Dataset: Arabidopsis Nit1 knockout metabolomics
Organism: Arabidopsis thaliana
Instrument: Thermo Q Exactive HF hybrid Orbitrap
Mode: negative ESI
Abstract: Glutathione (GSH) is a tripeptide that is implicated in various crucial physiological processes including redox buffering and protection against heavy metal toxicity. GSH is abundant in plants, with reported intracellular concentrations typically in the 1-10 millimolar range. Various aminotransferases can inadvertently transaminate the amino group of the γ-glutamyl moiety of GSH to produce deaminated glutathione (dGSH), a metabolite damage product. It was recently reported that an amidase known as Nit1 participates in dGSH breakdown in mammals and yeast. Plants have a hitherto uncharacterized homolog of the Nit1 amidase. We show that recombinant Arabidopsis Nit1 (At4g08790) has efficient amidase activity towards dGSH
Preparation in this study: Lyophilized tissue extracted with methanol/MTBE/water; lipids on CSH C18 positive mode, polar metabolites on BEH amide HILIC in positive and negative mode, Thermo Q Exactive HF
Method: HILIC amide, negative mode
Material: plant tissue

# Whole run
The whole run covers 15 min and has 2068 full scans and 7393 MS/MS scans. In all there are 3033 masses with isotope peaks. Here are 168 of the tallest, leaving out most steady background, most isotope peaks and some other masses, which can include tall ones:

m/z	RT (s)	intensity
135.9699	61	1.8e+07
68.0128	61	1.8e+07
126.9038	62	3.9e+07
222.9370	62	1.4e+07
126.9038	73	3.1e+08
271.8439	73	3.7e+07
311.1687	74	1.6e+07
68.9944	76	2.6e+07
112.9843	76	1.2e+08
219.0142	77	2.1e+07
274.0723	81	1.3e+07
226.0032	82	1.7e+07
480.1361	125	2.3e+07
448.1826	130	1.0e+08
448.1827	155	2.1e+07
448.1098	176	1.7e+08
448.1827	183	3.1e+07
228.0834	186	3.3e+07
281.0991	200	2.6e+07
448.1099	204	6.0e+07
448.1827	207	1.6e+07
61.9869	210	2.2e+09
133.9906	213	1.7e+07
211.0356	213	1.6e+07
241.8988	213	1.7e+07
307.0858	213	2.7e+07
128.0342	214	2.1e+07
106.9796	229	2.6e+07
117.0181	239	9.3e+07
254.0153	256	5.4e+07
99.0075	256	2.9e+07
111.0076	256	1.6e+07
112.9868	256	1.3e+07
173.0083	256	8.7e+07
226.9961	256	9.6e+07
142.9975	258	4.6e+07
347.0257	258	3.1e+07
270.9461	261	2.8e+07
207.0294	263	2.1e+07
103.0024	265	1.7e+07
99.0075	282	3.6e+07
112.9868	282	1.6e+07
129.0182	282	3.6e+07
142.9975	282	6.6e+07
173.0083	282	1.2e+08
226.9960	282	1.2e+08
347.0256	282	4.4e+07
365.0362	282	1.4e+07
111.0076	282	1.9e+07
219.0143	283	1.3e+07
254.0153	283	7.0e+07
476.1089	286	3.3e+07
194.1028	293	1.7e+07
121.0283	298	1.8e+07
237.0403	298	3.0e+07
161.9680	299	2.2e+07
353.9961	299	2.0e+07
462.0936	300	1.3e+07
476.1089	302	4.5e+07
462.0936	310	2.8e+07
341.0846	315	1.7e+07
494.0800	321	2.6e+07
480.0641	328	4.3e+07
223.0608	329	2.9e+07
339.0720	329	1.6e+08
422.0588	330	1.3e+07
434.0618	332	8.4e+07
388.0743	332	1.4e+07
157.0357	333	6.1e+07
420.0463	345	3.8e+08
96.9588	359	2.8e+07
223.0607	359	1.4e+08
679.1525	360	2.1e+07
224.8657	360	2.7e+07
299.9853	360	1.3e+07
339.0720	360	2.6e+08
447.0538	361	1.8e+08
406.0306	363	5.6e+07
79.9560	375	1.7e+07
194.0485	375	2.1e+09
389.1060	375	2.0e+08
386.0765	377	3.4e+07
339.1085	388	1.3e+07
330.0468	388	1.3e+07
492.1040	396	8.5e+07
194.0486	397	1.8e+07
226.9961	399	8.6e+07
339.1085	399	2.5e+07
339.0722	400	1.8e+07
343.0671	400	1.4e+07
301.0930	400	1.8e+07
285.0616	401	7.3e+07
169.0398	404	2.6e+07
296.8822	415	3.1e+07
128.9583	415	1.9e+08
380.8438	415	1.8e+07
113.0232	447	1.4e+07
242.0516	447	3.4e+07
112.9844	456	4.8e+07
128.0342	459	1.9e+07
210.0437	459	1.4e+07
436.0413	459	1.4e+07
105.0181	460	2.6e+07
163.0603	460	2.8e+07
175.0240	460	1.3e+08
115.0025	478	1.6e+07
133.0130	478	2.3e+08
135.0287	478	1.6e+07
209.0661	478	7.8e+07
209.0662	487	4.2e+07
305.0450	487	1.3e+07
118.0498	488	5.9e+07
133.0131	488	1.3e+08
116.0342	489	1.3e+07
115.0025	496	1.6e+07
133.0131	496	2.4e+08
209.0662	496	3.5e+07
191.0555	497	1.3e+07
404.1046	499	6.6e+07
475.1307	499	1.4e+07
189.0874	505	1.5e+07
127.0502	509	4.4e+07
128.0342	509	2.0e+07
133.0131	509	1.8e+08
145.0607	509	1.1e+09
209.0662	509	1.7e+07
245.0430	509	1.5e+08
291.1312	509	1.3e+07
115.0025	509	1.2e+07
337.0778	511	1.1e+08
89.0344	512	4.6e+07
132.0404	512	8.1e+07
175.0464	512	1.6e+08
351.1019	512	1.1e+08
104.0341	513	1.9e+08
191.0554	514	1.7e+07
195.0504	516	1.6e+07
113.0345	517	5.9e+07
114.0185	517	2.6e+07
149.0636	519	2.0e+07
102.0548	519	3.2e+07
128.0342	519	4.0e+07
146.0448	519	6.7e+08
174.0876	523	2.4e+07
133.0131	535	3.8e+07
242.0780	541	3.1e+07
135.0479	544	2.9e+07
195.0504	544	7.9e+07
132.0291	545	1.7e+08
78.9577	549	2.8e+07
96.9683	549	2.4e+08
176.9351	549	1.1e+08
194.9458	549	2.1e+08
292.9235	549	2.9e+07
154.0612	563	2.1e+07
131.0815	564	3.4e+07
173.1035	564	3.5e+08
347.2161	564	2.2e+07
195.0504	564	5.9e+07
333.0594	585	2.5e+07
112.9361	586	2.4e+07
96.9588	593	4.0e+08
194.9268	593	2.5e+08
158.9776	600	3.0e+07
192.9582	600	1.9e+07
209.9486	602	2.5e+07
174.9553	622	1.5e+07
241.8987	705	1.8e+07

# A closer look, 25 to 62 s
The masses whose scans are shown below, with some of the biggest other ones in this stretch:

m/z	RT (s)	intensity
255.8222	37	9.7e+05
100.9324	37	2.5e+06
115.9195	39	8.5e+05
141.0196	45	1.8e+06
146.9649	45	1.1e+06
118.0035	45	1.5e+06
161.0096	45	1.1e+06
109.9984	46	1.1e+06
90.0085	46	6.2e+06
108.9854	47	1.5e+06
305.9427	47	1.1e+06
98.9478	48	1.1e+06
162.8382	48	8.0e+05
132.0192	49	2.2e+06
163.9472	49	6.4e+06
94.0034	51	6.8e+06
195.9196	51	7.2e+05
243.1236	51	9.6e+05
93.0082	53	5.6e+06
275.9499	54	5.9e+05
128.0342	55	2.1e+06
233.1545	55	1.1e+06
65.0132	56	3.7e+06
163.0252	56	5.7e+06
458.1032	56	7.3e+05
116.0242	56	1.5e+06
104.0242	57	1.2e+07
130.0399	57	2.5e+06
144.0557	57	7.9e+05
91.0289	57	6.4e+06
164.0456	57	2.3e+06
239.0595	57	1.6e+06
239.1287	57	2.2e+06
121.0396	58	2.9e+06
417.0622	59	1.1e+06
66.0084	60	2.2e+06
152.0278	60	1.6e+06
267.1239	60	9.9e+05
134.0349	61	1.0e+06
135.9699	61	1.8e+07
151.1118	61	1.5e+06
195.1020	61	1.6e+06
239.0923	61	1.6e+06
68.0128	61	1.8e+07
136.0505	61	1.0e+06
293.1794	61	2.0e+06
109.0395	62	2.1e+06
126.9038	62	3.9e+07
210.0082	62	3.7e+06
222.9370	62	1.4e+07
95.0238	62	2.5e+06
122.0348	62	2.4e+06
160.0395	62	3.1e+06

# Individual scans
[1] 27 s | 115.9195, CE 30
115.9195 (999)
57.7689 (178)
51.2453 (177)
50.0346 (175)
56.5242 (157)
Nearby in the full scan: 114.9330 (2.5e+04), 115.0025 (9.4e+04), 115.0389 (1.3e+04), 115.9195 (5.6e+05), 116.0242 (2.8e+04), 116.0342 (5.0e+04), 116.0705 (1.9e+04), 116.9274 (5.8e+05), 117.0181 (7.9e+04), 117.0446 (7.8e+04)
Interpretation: Likely inorganic or metal-containing ion. A better scan would help confirm this. Estimated probability 0.75.

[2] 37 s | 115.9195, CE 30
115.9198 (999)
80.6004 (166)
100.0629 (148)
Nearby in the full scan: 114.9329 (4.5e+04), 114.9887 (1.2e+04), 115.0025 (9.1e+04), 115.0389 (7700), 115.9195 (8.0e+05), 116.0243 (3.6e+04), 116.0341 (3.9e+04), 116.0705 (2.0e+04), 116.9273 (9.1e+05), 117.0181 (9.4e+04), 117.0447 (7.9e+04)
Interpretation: Likely inorganic or metal-containing ion. A better scan would help confirm this. Estimated probability 0.74.

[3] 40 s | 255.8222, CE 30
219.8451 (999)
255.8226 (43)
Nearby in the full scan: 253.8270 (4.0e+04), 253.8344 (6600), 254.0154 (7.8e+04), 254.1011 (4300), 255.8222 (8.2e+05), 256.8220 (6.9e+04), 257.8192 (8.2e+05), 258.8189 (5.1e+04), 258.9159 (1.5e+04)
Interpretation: Likely inorganic or metal-containing ion. A better scan would help confirm this. Estimated probability 0.78.

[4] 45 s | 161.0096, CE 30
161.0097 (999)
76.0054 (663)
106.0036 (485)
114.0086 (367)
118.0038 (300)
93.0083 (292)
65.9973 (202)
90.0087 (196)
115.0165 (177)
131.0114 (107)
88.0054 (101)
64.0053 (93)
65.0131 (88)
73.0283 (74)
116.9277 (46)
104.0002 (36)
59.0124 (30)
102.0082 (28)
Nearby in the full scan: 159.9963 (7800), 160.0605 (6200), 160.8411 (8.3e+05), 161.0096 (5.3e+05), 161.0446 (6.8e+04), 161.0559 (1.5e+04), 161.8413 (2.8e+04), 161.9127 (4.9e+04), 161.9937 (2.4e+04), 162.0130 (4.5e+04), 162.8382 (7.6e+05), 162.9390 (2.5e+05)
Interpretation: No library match. Formula: undetermined. Losses from the precursor: HNCO to 118.0038. Small ions: 73.0283 C3H5O2-. The spectrum may be mixed.

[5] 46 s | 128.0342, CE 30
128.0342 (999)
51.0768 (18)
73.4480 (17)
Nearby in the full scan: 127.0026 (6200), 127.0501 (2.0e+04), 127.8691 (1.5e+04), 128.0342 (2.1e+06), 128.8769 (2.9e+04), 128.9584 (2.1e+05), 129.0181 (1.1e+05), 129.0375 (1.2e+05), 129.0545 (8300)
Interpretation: Tentative composition C5H6NO3-. A better scan would help confirm this.

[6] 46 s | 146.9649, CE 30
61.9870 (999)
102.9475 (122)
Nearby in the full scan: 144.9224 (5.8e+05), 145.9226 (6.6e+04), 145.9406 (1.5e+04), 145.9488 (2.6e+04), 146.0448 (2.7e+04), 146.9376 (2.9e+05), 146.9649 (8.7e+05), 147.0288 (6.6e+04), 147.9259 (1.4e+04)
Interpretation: Likely inorganic or metal-containing ion. A better scan would help confirm this. Estimated probability 0.73.

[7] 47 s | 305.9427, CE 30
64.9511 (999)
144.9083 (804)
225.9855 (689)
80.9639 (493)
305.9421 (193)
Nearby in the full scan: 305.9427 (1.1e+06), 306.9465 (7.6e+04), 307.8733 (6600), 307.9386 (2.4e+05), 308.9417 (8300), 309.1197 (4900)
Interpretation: Likely inorganic or metal-containing ion. Estimated probability 0.80.

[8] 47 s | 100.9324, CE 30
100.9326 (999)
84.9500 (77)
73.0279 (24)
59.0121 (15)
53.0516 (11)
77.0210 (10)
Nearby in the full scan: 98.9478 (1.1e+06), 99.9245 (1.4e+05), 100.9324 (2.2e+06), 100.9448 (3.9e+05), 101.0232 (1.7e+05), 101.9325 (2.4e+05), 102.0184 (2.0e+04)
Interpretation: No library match. Formula: undetermined.

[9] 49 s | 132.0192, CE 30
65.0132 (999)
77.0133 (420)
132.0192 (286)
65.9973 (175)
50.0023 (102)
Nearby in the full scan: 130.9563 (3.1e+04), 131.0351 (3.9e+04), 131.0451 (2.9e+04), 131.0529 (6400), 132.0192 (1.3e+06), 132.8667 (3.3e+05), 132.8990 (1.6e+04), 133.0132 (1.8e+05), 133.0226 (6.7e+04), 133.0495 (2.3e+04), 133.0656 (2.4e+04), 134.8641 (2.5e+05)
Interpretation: Likely formula C6H3N3O ([M-H]-, ion C6H2N3O-). Estimated probability 0.83.
Annotated peaks:
132.0192 = C6H2N3O- precursor
77.0133 = C4HN2- loss of C2HNO
65.9973 = C3NO- loss of C3H2N2
65.0132 = C3HN2- loss of C3HNO
50.0023 = C3N- loss of C3H2N2O
Candidates for C6H3N3O [M-H]-, with the chance of each:
2-oxopropane-1,1,3-tricarbonitrile, N#CCC(=O)C(C#N)C#N (10%)
2-(iminomethylidene)-3-oxopentanedinitrile, N#CCC(=O)C(=C=N)C#N (5%)
imidazo[4,5-c]pyridin-4-one, O=C1N=CC=C2N=CN=C12 (5%)
not listed (80%)

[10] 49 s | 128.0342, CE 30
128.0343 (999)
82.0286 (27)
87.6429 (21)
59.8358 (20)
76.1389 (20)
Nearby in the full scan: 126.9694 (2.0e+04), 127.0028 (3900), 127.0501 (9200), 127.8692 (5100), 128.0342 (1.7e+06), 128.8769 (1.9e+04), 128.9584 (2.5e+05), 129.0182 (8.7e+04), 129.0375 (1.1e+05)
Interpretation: Tentative composition C5H6NO3-. A better scan would help confirm this.

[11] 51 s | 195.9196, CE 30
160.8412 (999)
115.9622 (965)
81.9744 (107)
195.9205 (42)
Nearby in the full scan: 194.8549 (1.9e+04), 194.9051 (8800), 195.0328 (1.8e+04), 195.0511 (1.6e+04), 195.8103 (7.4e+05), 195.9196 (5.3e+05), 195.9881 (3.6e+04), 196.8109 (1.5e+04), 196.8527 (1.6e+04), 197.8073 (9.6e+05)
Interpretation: Likely inorganic or metal-containing ion. Estimated probability 0.80. The spectrum may be mixed.

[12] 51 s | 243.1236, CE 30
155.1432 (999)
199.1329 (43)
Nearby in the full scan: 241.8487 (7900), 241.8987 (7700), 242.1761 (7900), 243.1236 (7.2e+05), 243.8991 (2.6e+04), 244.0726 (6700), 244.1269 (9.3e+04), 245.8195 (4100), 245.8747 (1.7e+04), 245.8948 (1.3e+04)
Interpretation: Composition C12H19O5-; not identified further. Estimated probability 0.98.
Annotated peaks:
199.1329 = C11H19O3- loss of CO2
155.1432 = C10H19O- loss of C2O4

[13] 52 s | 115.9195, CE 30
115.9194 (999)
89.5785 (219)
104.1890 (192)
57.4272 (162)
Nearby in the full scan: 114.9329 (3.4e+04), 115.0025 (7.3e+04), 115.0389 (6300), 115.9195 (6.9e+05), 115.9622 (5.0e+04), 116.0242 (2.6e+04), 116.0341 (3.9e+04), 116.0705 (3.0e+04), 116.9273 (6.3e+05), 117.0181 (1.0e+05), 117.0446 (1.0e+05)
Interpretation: Likely inorganic or metal-containing ion. A better scan would help confirm this. Estimated probability 0.76.

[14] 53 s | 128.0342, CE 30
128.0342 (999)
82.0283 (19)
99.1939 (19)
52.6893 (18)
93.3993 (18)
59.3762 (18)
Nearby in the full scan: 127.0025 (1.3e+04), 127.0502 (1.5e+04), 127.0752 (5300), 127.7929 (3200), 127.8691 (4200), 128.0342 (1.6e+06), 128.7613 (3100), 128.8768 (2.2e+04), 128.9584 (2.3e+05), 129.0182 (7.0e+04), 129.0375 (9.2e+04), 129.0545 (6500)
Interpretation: Tentative composition C5H6NO3-. A better scan would help confirm this.

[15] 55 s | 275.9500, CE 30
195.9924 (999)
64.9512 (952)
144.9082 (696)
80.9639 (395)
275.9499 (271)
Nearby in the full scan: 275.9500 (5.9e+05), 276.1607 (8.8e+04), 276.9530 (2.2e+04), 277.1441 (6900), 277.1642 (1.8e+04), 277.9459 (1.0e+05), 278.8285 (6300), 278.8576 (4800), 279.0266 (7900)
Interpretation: Likely inorganic or metal-containing ion. Estimated probability 0.80.

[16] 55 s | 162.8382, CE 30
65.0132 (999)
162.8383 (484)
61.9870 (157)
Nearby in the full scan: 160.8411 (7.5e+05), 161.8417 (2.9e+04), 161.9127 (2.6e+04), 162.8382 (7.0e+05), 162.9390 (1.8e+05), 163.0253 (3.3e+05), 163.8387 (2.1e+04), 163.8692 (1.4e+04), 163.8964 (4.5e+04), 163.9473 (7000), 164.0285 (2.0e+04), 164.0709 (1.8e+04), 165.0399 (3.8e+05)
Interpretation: Likely inorganic or metal-containing ion. A better scan would help confirm this. Estimated probability 0.78.

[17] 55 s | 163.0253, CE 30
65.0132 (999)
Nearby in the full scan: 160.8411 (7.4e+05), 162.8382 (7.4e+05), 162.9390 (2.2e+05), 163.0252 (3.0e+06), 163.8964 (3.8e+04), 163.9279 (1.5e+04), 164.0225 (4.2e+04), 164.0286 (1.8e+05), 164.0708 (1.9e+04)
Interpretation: Tentative composition C5H7O6-. This ion alone may not settle the call. Some main peaks are unassigned, so the spectrum may be mixed.

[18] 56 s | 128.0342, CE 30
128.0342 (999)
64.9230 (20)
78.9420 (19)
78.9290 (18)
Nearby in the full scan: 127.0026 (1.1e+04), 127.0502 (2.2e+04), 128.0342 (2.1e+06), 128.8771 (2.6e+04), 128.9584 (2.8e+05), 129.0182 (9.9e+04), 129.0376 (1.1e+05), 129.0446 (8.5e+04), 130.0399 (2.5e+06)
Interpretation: Tentative composition C5H6NO3-. A better scan would help confirm this.

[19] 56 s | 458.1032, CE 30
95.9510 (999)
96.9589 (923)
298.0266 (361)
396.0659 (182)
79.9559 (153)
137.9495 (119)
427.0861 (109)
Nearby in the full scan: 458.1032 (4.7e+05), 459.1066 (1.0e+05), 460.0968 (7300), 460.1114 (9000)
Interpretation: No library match. Tentative formulas, best first: C21H20N3O7S- 0.17; C19H25NO8PS- 0.09.

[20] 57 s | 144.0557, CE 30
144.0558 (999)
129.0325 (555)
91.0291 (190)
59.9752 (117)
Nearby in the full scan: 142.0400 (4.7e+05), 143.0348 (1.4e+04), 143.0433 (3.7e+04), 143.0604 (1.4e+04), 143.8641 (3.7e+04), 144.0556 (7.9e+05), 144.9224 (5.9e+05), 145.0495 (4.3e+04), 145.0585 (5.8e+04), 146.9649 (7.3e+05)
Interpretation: Likely formula C8H7N3 ([M-H]-, ion C8H6N3-). A better scan would help confirm this. Estimated probability 0.78.
Annotated peaks:
144.0558 = C8H6N3- precursor
91.0291 = C5H3N2- loss of C3H3N

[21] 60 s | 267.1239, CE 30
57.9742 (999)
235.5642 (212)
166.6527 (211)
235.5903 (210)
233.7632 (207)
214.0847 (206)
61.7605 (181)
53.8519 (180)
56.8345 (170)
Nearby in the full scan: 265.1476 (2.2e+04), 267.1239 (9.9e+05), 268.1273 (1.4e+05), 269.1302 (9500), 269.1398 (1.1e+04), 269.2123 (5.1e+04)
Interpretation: Tentative composition C14H19O5-. Some main peaks are unassigned, so the spectrum may be mixed.

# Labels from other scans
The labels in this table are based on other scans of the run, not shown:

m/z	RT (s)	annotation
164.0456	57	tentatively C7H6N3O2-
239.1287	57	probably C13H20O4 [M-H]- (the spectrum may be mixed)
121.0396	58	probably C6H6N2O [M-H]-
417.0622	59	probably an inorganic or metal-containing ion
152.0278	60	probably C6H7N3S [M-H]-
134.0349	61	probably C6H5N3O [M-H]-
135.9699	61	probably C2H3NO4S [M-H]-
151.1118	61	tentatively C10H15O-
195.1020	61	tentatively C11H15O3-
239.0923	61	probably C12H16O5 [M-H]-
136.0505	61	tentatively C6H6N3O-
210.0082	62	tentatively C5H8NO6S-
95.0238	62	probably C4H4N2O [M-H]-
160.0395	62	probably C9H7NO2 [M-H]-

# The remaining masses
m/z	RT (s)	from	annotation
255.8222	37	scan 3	probably an inorganic or metal-containing ion
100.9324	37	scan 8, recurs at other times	unknown (perhaps background, or a peak's tail)
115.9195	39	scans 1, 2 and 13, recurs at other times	probably an inorganic or metal-containing ion (perhaps background, or a peak's tail)
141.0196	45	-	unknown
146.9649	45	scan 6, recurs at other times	probably an inorganic or metal-containing ion (perhaps background, or a peak's tail)
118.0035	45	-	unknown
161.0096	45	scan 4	unknown
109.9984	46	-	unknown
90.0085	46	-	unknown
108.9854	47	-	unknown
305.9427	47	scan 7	probably an inorganic or metal-containing ion
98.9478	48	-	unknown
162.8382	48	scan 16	probably an inorganic or metal-containing ion
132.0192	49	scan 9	probably C6H3N3O [M-H]-
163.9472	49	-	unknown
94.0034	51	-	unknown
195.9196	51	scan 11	probably an inorganic or metal-containing ion
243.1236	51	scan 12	C12H19O5-
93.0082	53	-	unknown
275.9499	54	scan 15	probably an inorganic or metal-containing ion
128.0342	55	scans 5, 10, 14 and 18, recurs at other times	tentatively C5H6NO3- (perhaps background, or a peak's tail)
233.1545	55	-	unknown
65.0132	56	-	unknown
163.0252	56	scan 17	tentatively C5H7O6- (the spectrum may be mixed)
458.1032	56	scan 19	unknown
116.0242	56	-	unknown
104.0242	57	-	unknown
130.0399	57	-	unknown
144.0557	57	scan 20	probably C8H7N3 [M-H]-
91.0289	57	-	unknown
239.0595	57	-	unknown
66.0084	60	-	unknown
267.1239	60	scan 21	tentatively C14H19O5- (the spectrum may be mixed)
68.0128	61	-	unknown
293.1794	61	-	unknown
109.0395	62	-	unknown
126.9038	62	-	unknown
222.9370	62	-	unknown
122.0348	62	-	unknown